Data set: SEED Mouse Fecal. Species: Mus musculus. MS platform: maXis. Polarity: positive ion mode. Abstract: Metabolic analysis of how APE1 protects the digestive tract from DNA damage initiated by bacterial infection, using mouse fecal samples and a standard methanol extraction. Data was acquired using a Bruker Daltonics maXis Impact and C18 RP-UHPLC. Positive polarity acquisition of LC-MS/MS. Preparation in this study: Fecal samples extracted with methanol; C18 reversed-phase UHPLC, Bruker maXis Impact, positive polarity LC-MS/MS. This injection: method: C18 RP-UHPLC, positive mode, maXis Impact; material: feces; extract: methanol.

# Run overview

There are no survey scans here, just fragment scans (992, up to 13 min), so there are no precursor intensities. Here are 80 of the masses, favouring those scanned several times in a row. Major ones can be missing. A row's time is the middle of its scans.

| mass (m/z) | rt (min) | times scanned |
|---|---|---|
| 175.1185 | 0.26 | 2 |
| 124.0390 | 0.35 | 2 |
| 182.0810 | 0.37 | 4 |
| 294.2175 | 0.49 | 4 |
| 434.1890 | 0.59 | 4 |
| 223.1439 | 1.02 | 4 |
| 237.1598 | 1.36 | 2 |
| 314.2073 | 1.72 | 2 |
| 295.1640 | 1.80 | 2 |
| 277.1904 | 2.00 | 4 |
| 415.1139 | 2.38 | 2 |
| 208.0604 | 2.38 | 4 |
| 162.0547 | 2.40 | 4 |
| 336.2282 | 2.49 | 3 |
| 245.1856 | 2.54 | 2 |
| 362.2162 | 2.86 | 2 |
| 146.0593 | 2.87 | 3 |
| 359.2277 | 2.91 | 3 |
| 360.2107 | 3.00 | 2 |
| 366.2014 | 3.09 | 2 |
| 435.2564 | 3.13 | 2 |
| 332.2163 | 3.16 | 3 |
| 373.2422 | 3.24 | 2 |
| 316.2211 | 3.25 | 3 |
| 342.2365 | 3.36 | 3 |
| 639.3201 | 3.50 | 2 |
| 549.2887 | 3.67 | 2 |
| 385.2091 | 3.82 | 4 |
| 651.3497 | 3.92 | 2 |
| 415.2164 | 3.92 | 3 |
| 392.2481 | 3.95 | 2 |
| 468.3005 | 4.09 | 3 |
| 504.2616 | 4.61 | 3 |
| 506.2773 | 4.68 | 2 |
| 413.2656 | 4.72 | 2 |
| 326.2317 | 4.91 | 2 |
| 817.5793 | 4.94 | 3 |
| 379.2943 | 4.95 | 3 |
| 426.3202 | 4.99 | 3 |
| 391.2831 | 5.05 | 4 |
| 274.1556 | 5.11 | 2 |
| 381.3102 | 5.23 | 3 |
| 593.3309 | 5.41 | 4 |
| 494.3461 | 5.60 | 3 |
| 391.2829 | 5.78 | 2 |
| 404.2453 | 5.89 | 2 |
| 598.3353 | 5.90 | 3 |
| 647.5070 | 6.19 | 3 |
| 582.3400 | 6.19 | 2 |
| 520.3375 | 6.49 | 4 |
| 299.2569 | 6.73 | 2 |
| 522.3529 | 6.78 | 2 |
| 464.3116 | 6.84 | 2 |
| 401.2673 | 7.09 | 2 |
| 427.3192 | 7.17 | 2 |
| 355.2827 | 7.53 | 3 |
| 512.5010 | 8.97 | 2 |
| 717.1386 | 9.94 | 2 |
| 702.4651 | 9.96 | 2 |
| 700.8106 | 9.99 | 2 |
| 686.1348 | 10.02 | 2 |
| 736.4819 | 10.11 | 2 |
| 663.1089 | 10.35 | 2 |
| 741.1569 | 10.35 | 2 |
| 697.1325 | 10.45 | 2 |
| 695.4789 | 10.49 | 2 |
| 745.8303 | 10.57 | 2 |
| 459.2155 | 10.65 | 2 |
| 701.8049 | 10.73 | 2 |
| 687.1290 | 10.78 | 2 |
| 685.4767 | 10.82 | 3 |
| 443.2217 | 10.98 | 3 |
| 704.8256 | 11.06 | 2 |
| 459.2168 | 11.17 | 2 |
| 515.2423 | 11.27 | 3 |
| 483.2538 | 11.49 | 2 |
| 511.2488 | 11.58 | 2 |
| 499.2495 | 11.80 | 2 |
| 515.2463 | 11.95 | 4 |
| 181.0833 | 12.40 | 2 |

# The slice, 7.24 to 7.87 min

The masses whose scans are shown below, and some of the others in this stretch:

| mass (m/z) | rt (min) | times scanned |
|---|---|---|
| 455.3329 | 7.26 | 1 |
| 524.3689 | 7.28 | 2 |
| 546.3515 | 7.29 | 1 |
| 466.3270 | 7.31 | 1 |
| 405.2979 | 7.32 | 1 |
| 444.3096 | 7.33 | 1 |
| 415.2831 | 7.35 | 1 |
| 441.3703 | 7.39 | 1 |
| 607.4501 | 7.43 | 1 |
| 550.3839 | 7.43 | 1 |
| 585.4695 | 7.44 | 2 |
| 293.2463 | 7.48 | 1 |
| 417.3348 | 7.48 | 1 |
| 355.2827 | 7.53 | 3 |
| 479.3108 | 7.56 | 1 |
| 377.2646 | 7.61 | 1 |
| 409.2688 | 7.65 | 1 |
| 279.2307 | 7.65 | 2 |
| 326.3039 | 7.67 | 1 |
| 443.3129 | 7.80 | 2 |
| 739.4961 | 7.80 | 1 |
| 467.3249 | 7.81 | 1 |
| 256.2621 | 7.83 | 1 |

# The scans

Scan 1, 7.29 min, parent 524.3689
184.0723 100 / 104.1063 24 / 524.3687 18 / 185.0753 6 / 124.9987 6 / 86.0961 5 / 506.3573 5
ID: LPC 18:0, C26H54NO7P, [M+H]+; lysophosphatidylcholine by its class-specific fragments. Branching and the place of the chain on the backbone are not determined.
Assigned peaks:
m/z 86.0961 C5H12N+
m/z 104.1063 C5H14NO+
m/z 124.9987 C2H6O4P+
m/z 184.0723 C5H15NO4P+
m/z 506.3573 C26H53NO6P+
m/z 524.3687 C26H55NO7P+ (precursor)

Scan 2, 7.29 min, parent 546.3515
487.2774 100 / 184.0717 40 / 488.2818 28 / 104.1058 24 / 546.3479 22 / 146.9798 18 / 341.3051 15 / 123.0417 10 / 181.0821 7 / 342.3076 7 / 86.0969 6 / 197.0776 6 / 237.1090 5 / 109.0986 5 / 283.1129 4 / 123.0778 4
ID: Comes out with scan 1, and the two masses fit one molecule, C26H54NO7P, as [M+H]+ there and [M+Na]+ here. A weak lead: LPC 18:0, C26H54NO7P, [M+Na]+. (p = 0.55).
Assigned peaks:
m/z 86.0969 C5H12N+
m/z 104.1058 C5H14NO+
m/z 123.0417 C5H8NaO2+
m/z 123.0778 C6H12NaO+
m/z 181.0821 C8H14NaO3+
m/z 197.0776 C8H14NaO4+
m/z 487.2774 C23H45NaO7P+
m/z 546.3479 C26H54NNaO7P+ (precursor)

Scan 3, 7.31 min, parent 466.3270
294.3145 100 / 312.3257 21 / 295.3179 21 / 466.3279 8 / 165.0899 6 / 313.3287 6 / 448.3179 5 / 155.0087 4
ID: Likely formula C23H48NO6P ([M+H]+, ion C23H49NO6P+). (p = 0.94). Likely class: Glycerophospholipids.
Assigned peaks:
m/z 155.0087 C3H8O5P+
m/z 165.0899 C10H13O2+
m/z 294.3145 C20H40N+
m/z 312.3257 C20H42NO+
m/z 448.3179 C23H47NO5P+
m/z 466.3279 C23H49NO6P+ (precursor)
Candidates for C23H48NO6P [M+H]+, with the chance of each:
CCCCCCCCC=CCCCCCCCCNCCOP(=O)(O)OCC(O)CO (in silico), p=9%
other, p=91%

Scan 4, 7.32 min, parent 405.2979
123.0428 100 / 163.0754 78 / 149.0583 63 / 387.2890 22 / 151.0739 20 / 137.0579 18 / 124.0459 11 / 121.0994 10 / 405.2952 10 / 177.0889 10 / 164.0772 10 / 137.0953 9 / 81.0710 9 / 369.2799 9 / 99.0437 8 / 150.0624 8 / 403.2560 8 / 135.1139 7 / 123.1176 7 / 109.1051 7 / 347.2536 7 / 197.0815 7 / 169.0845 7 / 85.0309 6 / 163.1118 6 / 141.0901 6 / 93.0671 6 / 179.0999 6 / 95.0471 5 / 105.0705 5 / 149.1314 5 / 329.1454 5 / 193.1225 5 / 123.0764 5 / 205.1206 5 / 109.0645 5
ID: Fragments with one fitting formula: 141.0901 C8H13O2+, 137.0953 C9H13O+, 99.0437 C5H7O2+.

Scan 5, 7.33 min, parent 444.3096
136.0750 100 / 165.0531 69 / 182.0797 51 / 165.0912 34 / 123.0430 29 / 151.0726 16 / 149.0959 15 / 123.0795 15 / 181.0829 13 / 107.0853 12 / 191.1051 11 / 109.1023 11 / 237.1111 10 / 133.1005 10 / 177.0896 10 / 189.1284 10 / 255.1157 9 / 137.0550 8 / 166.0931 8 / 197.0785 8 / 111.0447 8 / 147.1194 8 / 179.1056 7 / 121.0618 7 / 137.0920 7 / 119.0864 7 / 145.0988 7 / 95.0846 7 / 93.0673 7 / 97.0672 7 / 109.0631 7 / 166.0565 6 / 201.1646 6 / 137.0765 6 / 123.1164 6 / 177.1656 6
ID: Probably FA 18:2 amide of tyrosine, C27H41NO4, as [M+H]+. (p = 0.76).
Assigned peaks:
m/z 95.0846 C7H11+
m/z 107.0853 C8H11+
m/z 123.0430 C7H7O2+
m/z 123.0795 C8H11O+
m/z 123.1164 C9H15+
m/z 133.1005 C10H13+
m/z 136.0750 C8H10NO+
m/z 149.0959 C10H13O+
m/z 165.0531 C9H9O3+
m/z 177.0896 C11H13O2+
m/z 179.1056 C11H15O2+
m/z 182.0797 C9H12NO3+
m/z 191.1051 C12H15O2+
m/z 237.1111 C13H17O4+

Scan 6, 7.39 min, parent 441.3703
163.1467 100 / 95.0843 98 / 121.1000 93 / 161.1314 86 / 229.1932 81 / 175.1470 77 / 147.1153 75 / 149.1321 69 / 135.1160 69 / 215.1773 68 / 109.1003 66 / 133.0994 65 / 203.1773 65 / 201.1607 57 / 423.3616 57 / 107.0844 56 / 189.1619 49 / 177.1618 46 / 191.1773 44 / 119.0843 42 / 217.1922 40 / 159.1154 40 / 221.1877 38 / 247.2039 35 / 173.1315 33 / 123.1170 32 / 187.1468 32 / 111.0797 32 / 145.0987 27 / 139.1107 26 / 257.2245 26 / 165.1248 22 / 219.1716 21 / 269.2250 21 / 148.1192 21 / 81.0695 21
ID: Ion formula C30H49O2+; adduct and structure open. (p = 1.00). Likely class: Prenol lipids.
Assigned peaks:
m/z 81.0695 C6H9+
m/z 95.0843 C7H11+
m/z 107.0844 C8H11+
m/z 109.1003 C8H13+
m/z 111.0797 C7H11O+
m/z 119.0843 C9H11+
m/z 121.1000 C9H13+
m/z 123.1170 C9H15+
m/z 135.1160 C10H15+
m/z 139.1107 C9H15O+
m/z 147.1153 C11H15+
m/z 149.1321 C11H17+
m/z 159.1154 C12H15+
m/z 161.1314 C12H17+
m/z 163.1467 C12H19+
m/z 173.1315 C13H17+
m/z 175.1470 C13H19+
m/z 187.1468 C14H19+
m/z 189.1619 C14H21+
m/z 215.1773 C16H23+
m/z 229.1932 C17H25+
m/z 247.2039 C17H27O+
m/z 257.2245 C19H29+
m/z 269.2250 C20H29+
m/z 423.3616 C30H47O+

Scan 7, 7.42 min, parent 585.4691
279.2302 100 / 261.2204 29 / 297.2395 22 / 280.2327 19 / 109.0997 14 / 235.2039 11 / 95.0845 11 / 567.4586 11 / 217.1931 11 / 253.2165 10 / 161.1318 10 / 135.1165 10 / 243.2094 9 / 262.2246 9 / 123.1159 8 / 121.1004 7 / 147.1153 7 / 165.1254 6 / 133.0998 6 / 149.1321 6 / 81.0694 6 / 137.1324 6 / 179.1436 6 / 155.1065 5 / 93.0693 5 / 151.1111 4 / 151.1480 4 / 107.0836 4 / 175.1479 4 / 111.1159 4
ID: Best ion formula, uncertain: C34H65O7+.
Assigned peaks:
m/z 81.0694 C6H9+
m/z 93.0693 C7H9+
m/z 95.0845 C7H11+
m/z 109.0997 C8H13+
m/z 111.1159 C8H15+
m/z 121.1004 C9H13+
m/z 123.1159 C9H15+
m/z 133.0998 C10H13+
m/z 135.1165 C10H15+
m/z 137.1324 C10H17+
m/z 147.1153 C11H15+
m/z 149.1321 C11H17+
m/z 151.1111 C10H15O+
m/z 151.1480 C11H19+
m/z 155.1065 C9H15O2+
m/z 161.1318 C12H17+
m/z 175.1479 C13H19+
m/z 217.1931 C16H25+
m/z 235.2039 C16H27O+
m/z 243.2094 C18H27+
m/z 261.2204 C18H29O+
m/z 279.2302 C18H31O2+
m/z 297.2395 C18H33O3+
m/z 567.4586 C34H63O6+

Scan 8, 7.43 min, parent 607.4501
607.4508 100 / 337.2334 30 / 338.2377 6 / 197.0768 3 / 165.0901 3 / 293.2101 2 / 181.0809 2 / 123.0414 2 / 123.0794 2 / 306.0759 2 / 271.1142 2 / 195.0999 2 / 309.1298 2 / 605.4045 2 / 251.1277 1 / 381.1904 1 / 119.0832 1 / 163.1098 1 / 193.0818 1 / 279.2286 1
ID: Best ion formula, uncertain: C34H64NaO7+. A better scan would help confirm this. (p = 0.74).
Assigned peaks:
m/z 123.0414 C5H8NaO2+
m/z 123.0794 C8H11O+
m/z 165.0901 C10H13O2+
m/z 193.0818 C9H14NaO3+
m/z 195.0999 C11H15O3+
m/z 197.0768 C8H14NaO4+
m/z 251.1277 C14H19O4+
m/z 271.1142 C11H20NaO6+
m/z 279.2286 C16H32NaO2+
m/z 293.2101 C18H29O3+
m/z 309.1298 C14H22NaO6+
m/z 337.2334 C18H34NaO4+
m/z 607.4508 C34H64NaO7+ (precursor)

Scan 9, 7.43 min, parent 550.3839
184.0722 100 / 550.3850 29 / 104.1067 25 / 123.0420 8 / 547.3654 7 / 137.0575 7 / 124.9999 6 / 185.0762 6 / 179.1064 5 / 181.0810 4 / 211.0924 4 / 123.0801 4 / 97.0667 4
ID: lysophosphatidylcholine; LPC 20:1; C28H56NO7P; [M+H]+. The chain is known only by its carbons and double bonds.
Assigned peaks:
m/z 104.1067 C5H14NO+
m/z 123.0801 C8H11O+
m/z 124.9999 C2H6O4P+
m/z 179.1064 C11H15O2+
m/z 184.0722 C5H15NO4P+
m/z 550.3850 C28H57NO7P+ (precursor)

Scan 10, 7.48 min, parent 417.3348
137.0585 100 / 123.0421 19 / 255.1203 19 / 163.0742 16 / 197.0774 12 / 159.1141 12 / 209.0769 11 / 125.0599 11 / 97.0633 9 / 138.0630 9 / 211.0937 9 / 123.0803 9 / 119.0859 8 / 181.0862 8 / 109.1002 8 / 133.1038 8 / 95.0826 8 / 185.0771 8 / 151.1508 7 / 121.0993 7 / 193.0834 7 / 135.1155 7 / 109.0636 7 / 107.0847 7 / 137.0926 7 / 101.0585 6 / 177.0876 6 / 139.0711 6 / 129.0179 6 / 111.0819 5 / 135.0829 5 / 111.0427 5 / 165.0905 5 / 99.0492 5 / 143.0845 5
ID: Ion formula C27H45O3+; adduct and structure open. (p = 0.99).
Assigned peaks:
m/z 97.0633 C6H9O+
m/z 101.0585 C5H9O2+
m/z 107.0847 C8H11+
m/z 109.0636 C7H9O+
m/z 109.1002 C8H13+
m/z 111.0427 C6H7O2+
m/z 123.0803 C8H11O+
m/z 125.0599 C7H9O2+
m/z 135.1155 C10H15+
m/z 137.0585 C8H9O2+
m/z 143.0845 C11H11+
m/z 163.0742 C10H11O2+
m/z 165.0905 C10H13O2+
Candidates for C27H44O3 [M+H]+, with the chance of each:
Secalciferol, C=C1CCC(O)CC1=CC=C1CCCC2(C)C1CCC2C(C)CCC(O)C(C)(C)O, p=11%
other, p=89%

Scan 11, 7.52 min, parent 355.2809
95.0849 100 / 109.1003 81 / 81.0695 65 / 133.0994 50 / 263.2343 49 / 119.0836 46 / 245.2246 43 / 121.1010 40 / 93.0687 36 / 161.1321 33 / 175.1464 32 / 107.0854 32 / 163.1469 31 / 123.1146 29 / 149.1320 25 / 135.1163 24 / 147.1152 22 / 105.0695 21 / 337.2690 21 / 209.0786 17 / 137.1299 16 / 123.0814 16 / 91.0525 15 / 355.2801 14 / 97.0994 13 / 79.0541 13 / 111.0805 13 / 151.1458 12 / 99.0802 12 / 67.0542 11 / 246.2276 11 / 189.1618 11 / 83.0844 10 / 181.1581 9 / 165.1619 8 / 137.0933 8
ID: Ion formula C21H39O4+; adduct and structure open. (p = 1.00).
Assigned peaks:
m/z 67.0542 C5H7+
m/z 79.0541 C6H7+
m/z 81.0695 C6H9+
m/z 83.0844 C6H11+
m/z 93.0687 C7H9+
m/z 95.0849 C7H11+
m/z 99.0802 C6H11O+
m/z 105.0695 C8H9+
m/z 107.0854 C8H11+
m/z 109.1003 C8H13+
m/z 111.0805 C7H11O+
m/z 121.1010 C9H13+
m/z 135.1163 C10H15+
m/z 147.1152 C11H15+
m/z 149.1320 C11H17+
m/z 161.1321 C12H17+
m/z 163.1469 C12H19+
m/z 165.1619 C12H21+
m/z 175.1464 C13H19+
m/z 181.1581 C12H21O+
m/z 189.1618 C14H21+
m/z 245.2246 C18H29+
m/z 263.2343 C18H31O+
m/z 355.2801 C21H39O4+ (precursor)

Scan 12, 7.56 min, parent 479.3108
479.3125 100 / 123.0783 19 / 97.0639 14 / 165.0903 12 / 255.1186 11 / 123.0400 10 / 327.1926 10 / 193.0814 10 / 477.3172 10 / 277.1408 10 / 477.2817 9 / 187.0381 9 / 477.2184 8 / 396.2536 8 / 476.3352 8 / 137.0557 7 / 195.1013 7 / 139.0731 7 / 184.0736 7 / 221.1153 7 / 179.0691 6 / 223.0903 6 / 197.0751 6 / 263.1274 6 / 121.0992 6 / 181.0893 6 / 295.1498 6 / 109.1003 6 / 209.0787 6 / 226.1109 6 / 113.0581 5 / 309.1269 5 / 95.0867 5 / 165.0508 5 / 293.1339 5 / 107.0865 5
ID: Fragments with one fitting formula: 109.1003 C8H13+.

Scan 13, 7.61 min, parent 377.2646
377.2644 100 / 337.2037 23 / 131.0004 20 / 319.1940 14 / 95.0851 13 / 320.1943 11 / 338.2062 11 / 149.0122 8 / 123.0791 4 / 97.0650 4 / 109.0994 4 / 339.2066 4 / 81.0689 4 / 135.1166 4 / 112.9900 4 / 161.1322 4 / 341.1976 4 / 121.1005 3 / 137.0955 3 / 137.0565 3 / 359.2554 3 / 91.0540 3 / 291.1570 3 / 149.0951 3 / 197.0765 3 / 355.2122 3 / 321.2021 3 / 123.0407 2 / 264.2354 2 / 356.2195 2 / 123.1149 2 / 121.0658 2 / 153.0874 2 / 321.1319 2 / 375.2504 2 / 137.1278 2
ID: Ion formula C21H38NaO4+; adduct and structure open. This ion alone may not settle the call.

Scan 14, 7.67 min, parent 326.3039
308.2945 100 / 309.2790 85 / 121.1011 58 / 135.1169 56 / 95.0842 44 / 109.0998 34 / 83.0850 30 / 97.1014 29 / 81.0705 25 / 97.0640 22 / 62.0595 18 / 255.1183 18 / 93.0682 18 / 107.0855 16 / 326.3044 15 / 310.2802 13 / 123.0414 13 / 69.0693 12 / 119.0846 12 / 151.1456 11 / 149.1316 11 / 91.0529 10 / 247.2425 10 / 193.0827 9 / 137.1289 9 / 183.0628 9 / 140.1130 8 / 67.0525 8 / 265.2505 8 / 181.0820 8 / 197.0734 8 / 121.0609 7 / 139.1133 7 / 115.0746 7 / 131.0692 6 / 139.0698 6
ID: A weak lead: NAE 18:1, C20H39NO2, [M+H]+. (p = 0.50).
Assigned peaks:
m/z 62.0595 C2H8NO+
m/z 69.0693 C5H9+
m/z 83.0850 C6H11+
m/z 91.0529 C7H7+
m/z 95.0842 C7H11+
m/z 97.0640 C6H9O+
m/z 97.1014 C7H13+
m/z 107.0855 C8H11+
m/z 109.0998 C8H13+
m/z 115.0746 C6H11O2+
m/z 119.0846 C9H11+
m/z 121.1011 C9H13+
m/z 135.1169 C10H15+
m/z 149.1316 C11H17+
m/z 265.2505 C18H33O+
m/z 308.2945 C20H38NO+
m/z 326.3044 C20H40NO2+ (precursor)

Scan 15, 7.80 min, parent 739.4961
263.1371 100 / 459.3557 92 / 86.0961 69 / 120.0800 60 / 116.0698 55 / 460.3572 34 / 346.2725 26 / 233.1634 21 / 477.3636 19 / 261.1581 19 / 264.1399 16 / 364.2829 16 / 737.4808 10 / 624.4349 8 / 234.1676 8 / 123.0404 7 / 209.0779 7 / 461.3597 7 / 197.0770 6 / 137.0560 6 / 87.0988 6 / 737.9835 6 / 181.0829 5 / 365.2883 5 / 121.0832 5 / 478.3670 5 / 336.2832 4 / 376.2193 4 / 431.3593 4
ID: Likely formula C42H66N4O7 ([M+H]+, ion C42H67N4O7+). (p = 0.87). Likely class: Carboxylic acids and derivatives. A better scan would help confirm this.
Assigned peaks:
m/z 86.0961 C5H12N+
m/z 116.0698 C5H10NO2+
m/z 120.0800 C8H10N+
m/z 123.0404 C2H7N2O4+
m/z 233.1634 C14H21N2O+
m/z 261.1581 C15H21N2O2+
m/z 263.1371 C14H19N2O3+
m/z 336.2832 C16H38N3O4+
m/z 346.2725 C22H36NO2+
m/z 364.2829 C22H38NO3+
m/z 431.3593 C27H47N2O2+
m/z 459.3557 C28H47N2O3+
m/z 624.4349 C37H58N3O5+

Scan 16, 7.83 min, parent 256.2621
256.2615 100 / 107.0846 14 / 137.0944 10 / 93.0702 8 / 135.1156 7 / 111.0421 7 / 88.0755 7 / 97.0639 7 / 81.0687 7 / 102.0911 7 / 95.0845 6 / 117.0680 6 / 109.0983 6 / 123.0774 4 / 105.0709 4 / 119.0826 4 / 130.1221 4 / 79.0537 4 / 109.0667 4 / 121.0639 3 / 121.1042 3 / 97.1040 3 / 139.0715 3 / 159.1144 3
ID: Ion formula C16H34NO+; adduct and structure open. (p = 0.94).
Assigned peaks:
m/z 79.0537 C6H7+
m/z 81.0687 C6H9+
m/z 88.0755 C4H10NO+
m/z 93.0702 C7H9+
m/z 95.0845 C7H11+
m/z 97.0639 C6H9O+
m/z 102.0911 C5H12NO+
m/z 107.0846 C8H11+
m/z 130.1221 C7H16NO+
m/z 135.1156 C10H15+
m/z 256.2615 C16H34NO+ (precursor)
Candidates for C16H33NO [M+H]+, with the chance of each:
Palmitamide, CCCCCCCCCCCCCCCC(N)=O, p=8%
N,N-dimethyltetradecanamide, CCCCCCCCCCCCCC(=O)N(C)C, p=3%
other, p=89%

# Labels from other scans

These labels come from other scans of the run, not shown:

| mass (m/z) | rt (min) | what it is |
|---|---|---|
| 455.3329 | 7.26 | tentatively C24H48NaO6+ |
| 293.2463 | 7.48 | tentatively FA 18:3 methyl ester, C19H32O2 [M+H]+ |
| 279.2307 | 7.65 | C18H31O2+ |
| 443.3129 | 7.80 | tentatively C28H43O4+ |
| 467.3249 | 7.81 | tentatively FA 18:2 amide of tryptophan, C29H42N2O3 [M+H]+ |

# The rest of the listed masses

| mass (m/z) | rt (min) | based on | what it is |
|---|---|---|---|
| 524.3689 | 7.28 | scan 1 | LPC 18:0, C26H54NO7P [M+H]+ |
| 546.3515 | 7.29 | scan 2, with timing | probably [M+Na]+ of the molecule that gives 524.3689 (LPC 18:0) |
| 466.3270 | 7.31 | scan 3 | probably C23H48NO6P [M+H]+ |
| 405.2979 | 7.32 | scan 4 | unlabelled |
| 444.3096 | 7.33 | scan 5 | likely FA 18:2 amide of tyrosine, C27H41NO4 [M+H]+ |
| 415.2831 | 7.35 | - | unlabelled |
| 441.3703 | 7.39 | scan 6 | C30H49O2+ |
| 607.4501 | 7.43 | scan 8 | tentatively C34H64NaO7+ |
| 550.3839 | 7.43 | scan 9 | LPC 20:1, C28H56NO7P [M+H]+ |
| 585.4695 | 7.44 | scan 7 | tentatively C34H65O7+ |
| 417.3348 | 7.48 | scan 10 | C27H45O3+ |
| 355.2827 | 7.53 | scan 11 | C21H39O4+ |
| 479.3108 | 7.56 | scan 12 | unlabelled |
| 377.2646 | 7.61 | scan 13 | probably C21H38NaO4+ |
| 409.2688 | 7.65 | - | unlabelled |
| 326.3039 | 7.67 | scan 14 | tentatively NAE 18:1, C20H39NO2 [M+H]+ |
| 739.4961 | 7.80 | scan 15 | probably C42H66N4O7 [M+H]+ |
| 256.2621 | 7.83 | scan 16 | C16H34NO+ |

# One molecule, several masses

- At 7.28 min, 2 masses probably come from one molecule, LPC 18:0 (C26H54NO7P): 524.3689 [M+H]+ and 546.3515 [M+Na]+.